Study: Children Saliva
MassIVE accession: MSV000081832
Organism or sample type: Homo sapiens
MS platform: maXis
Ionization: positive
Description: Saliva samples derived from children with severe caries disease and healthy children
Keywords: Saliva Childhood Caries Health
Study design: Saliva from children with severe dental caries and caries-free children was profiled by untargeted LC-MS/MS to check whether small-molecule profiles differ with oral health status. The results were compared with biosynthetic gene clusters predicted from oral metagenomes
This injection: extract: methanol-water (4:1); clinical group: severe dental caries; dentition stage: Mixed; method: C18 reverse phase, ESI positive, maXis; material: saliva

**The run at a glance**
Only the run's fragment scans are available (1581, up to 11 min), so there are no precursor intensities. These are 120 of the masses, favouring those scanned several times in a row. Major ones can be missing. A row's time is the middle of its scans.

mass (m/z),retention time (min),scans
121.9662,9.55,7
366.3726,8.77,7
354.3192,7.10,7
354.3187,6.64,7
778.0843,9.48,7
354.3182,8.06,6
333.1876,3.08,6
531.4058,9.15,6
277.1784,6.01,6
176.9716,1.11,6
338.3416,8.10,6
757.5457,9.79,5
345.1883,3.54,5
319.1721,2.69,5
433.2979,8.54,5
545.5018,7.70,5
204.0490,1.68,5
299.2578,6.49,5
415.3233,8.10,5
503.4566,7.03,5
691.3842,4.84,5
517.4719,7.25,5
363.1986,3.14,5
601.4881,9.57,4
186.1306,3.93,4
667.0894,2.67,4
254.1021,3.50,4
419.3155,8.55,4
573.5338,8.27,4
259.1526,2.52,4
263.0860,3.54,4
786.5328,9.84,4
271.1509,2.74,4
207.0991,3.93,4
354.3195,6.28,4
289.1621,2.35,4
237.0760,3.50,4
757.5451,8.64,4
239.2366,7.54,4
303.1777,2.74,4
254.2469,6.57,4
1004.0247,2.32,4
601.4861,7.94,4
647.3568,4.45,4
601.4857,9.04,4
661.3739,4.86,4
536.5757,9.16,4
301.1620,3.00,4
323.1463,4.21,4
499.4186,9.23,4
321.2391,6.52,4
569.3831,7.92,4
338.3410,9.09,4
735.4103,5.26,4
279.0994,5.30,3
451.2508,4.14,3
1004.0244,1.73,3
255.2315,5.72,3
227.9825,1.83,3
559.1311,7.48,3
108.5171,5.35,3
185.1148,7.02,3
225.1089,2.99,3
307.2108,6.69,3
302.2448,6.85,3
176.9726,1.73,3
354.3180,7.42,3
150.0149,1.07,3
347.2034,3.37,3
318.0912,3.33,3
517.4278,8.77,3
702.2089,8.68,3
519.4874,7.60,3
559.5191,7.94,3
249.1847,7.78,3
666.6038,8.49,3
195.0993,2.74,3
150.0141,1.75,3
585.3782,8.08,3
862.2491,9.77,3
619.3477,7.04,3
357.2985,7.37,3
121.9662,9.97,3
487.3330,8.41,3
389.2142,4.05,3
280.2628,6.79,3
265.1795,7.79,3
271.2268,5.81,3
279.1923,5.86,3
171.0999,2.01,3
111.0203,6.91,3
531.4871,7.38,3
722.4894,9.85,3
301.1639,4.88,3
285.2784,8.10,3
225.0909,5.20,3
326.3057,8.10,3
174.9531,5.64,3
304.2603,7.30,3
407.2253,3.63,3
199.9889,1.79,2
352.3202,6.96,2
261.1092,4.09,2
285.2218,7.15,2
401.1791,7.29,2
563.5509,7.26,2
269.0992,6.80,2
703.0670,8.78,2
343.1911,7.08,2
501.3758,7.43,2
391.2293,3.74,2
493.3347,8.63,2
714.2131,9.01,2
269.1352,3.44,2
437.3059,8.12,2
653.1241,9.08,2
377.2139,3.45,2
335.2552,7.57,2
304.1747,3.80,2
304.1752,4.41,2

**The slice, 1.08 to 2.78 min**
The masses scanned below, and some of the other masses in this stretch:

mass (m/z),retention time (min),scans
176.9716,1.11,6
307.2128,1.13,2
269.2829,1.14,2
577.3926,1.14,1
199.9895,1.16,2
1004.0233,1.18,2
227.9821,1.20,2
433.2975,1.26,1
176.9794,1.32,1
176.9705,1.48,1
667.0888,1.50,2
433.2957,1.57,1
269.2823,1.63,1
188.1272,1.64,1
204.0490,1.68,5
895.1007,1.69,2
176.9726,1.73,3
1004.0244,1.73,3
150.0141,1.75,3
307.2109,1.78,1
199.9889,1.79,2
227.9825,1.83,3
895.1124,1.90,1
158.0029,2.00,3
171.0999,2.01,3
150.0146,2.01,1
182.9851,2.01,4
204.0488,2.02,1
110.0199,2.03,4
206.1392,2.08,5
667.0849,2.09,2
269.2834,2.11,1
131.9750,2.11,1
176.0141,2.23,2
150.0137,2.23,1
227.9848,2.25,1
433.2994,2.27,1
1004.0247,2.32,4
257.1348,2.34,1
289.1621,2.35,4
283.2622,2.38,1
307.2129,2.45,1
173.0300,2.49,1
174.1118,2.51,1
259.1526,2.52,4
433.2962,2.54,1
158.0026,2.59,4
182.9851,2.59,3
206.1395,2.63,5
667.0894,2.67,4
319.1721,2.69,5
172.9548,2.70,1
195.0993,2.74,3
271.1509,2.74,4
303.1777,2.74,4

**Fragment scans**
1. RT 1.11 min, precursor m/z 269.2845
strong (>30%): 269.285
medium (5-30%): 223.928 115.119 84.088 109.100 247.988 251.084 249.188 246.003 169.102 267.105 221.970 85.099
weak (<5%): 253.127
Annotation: Best ion formula, uncertain: C18H37O+. This scan alone may not settle the call. Some main peaks are unassigned, so the spectrum may be mixed.

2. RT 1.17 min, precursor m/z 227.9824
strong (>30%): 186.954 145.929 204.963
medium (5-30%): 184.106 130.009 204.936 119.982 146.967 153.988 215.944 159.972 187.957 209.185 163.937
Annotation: Reads as inorganic or metal-containing ion. This scan alone may not settle the call. Estimated probability 0.72.

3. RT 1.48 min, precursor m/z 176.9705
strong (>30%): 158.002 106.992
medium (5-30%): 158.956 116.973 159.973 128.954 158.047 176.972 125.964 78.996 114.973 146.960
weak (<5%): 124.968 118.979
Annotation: Likely calcium adduct ion: CaC4H4NO3Na+. Estimated probability 0.62.

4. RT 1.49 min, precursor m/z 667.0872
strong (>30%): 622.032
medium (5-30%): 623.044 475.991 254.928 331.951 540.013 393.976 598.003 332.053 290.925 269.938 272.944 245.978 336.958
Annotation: Not annotated.

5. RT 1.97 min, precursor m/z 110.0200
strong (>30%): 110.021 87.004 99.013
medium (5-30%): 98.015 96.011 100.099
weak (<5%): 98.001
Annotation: Reads as inorganic or metal-containing ion. This scan alone may not settle the call. Estimated probability 0.79.

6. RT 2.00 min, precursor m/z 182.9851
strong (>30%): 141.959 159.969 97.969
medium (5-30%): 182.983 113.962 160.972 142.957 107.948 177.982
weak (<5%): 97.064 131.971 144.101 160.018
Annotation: Reads as inorganic or metal-containing ion. Estimated probability 0.80.

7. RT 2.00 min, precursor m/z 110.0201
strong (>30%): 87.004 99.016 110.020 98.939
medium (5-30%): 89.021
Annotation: Reads as inorganic or metal-containing ion. This scan alone may not settle the call. Estimated probability 0.80.

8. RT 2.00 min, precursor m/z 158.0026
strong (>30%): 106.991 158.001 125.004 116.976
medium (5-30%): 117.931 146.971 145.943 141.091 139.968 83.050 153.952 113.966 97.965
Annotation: Tentative formulas, best first: C4H4N3O2S+ 0.31.

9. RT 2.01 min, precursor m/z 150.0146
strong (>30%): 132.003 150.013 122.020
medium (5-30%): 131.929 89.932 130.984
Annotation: Precursor loses H2O to 132.003, CO to 122.020.

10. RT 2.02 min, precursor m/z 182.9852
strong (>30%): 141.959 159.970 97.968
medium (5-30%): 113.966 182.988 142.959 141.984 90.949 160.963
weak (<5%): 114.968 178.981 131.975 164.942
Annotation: Reads as inorganic or metal-containing ion. Estimated probability 0.80.

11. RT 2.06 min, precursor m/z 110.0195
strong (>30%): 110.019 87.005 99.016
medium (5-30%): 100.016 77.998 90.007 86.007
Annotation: Reads as inorganic or metal-containing ion. Estimated probability 0.81.

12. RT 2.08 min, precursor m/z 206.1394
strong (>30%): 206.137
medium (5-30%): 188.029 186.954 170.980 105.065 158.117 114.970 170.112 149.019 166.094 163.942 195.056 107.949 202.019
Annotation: Composition C9H20NO4+; not identified further. This scan alone may not settle the call.

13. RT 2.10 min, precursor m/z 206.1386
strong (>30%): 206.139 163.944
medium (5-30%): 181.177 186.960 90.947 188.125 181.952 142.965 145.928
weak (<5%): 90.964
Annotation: Best ion formula, uncertain: C9H20NO4+. This scan alone may not settle the call.

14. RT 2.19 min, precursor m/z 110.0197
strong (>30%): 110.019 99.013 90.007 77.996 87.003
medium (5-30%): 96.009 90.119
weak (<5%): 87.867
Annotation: Reads as inorganic or metal-containing ion. This scan alone may not settle the call. Estimated probability 0.78.

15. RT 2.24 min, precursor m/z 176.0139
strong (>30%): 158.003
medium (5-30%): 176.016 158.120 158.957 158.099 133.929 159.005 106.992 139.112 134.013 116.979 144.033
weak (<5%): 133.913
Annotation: Likely iron adduct ion: FeC5H12O3+. This scan alone may not settle the call. Estimated probability 0.72.

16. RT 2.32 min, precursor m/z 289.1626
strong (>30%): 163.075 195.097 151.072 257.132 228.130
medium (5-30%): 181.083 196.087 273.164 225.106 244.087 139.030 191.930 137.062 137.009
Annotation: Composition C10H21N6O4+; not identified further. This scan alone may not settle the call.

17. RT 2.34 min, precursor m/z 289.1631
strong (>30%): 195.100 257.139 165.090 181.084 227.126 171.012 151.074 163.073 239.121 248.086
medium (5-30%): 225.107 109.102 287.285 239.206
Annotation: Composition C10H21N6O4+; not identified further. This scan alone may not settle the call.

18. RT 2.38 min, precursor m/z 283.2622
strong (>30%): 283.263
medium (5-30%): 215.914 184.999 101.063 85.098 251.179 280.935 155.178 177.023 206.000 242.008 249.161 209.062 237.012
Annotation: Best ion formula, uncertain: C18H35O2+. This scan alone may not settle the call.

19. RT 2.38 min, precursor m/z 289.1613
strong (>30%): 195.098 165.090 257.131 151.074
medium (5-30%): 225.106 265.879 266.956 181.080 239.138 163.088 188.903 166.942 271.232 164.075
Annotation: [M+H]+ of C10H20N6O4, probably COCN(CO)c1nc(N)nc(N(COC)COC)n1.

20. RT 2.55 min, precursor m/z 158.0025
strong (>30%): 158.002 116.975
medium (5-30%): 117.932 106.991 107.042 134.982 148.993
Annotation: Reads as inorganic or metal-containing ion. This scan alone may not settle the call. Estimated probability 0.77.

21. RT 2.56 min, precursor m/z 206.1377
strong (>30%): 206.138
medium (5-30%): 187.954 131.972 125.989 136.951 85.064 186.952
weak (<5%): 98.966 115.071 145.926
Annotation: Best ion formula, uncertain: C9H20NO4+. This scan alone may not settle the call.

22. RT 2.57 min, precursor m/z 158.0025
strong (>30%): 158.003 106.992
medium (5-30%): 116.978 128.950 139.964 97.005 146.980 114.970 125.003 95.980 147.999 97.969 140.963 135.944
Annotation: Reads as inorganic or metal-containing ion. Estimated probability 0.80.

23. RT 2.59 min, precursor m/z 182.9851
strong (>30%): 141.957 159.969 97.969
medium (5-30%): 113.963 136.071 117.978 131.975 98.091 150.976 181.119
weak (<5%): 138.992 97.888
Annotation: Reads as inorganic or metal-containing ion. Estimated probability 0.80.

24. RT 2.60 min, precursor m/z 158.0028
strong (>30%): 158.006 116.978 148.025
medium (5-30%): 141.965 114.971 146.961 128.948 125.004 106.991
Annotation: Reads as inorganic or metal-containing ion. This scan alone may not settle the call. Estimated probability 0.78.

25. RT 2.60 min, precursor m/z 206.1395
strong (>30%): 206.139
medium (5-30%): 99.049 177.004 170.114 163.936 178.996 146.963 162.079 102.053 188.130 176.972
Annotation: Best ion formula, uncertain: C9H20NO4+.

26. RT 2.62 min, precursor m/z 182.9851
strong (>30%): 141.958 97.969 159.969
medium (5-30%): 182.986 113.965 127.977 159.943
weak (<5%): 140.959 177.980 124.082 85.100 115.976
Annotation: Reads as inorganic or metal-containing ion. Estimated probability 0.80.

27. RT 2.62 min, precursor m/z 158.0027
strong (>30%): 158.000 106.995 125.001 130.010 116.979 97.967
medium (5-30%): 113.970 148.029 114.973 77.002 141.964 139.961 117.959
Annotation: Reads as inorganic or metal-containing ion. This scan alone may not settle the call. Estimated probability 0.77.

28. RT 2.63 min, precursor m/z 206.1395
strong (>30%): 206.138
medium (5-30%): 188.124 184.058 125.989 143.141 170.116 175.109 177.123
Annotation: Best ion formula, uncertain: C9H20NO4+.

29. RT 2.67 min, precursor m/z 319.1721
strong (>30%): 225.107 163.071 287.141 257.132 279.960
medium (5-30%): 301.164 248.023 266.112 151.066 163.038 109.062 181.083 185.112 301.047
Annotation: Best ion formula, uncertain: C11H23N6O5+.

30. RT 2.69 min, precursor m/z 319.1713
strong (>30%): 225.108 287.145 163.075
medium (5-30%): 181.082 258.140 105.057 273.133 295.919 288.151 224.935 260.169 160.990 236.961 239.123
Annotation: C11H23N6O5+; most likely C11H22N6O5 as [M+H]+. No structure assigned. This scan alone may not settle the call. Estimated probability 0.74.
Possible structures for C11H22N6O5 [M+H]+ (probability):
  COCN(CO)c1nc(NCO)nc(N(COC)COC)n1, p=28%
  COCNc1nc(N(CO)COC)nc(N(CO)COC)n1, p=17%
  other, p=55%
Peak formulas, by exact mass:
  105.057: C7H7N+•
  181.082: C5H13N2O5+
  225.108: C8H13N6O2+
  287.145: C10H19N6O4+ (CH4O lost)

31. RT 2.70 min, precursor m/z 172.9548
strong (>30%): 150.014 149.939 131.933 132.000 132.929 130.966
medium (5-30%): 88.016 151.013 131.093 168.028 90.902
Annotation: Reads as inorganic or metal-containing ion. Estimated probability 0.80.

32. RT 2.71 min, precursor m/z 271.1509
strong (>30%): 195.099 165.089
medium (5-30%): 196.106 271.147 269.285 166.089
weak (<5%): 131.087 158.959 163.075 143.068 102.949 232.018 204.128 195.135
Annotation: Best ion formula, uncertain: C10H19N6O3+. Another ion of the same compound would help confirm this. Estimated probability 0.84.
Peak formulas, by exact mass:
  165.089: C6H9N6+
  195.099: C7H11N6O+ (C3H8O2 lost)
  196.106: C7H12N6O+•

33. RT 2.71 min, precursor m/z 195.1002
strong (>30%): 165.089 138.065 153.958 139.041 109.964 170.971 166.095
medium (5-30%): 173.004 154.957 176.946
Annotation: Best ion formula, uncertain: C9H16NaO3+. This scan alone may not settle the call.

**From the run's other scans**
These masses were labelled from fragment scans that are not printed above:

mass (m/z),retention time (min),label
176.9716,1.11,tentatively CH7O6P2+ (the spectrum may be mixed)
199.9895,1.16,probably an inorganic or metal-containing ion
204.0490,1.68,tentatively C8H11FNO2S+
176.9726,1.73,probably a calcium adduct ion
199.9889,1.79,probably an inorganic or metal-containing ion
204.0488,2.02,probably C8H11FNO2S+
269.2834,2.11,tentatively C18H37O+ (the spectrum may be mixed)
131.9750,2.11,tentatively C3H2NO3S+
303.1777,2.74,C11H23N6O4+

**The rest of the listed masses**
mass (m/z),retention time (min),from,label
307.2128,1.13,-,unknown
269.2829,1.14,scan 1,tentatively C18H37O+ (the spectrum may be mixed)
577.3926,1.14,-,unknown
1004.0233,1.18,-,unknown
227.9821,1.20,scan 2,probably an inorganic or metal-containing ion
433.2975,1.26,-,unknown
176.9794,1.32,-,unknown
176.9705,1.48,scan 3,probably a calcium adduct ion
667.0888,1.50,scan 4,unknown
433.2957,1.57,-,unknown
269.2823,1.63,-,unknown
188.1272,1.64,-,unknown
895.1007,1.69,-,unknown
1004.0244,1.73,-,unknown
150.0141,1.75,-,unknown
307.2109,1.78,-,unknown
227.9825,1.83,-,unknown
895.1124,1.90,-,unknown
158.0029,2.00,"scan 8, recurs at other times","unknown (perhaps background, or a peak's tail)"
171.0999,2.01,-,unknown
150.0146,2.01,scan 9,unknown
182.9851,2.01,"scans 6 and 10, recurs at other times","probably an inorganic or metal-containing ion (perhaps background, or a peak's tail)"
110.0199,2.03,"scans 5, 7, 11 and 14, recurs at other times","probably an inorganic or metal-containing ion (perhaps background, or a peak's tail)"
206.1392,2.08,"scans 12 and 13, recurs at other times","probably C9H20NO4+ (perhaps background, or a peak's tail)"
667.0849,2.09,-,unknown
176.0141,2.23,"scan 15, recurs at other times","probably an iron adduct ion (perhaps background, or a peak's tail)"
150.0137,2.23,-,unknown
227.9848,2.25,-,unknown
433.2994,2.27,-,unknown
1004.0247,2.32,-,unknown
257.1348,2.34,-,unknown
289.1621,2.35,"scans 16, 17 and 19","likely COCN(CO)c1nc(N)nc(N(COC)COC)n1, C10H20N6O4 [M+H]+, usually a lab contaminant"
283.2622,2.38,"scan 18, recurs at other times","tentatively C18H35O2+ (perhaps background, or a peak's tail)"
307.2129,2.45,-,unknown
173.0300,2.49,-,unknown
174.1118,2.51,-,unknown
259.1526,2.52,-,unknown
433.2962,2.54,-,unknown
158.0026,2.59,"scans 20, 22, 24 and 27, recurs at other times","probably an inorganic or metal-containing ion (perhaps background, or a peak's tail)"
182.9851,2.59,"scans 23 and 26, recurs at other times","probably an inorganic or metal-containing ion (perhaps background, or a peak's tail)"
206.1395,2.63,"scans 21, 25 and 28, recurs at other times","tentatively C9H20NO4+ (perhaps background, or a peak's tail)"
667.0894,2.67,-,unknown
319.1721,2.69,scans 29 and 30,probably C11H22N6O5 [M+H]+
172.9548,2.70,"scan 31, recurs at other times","probably an inorganic or metal-containing ion (perhaps background, or a peak's tail)"
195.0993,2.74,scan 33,tentatively C9H16NaO3+
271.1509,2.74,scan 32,tentatively C10H19N6O3+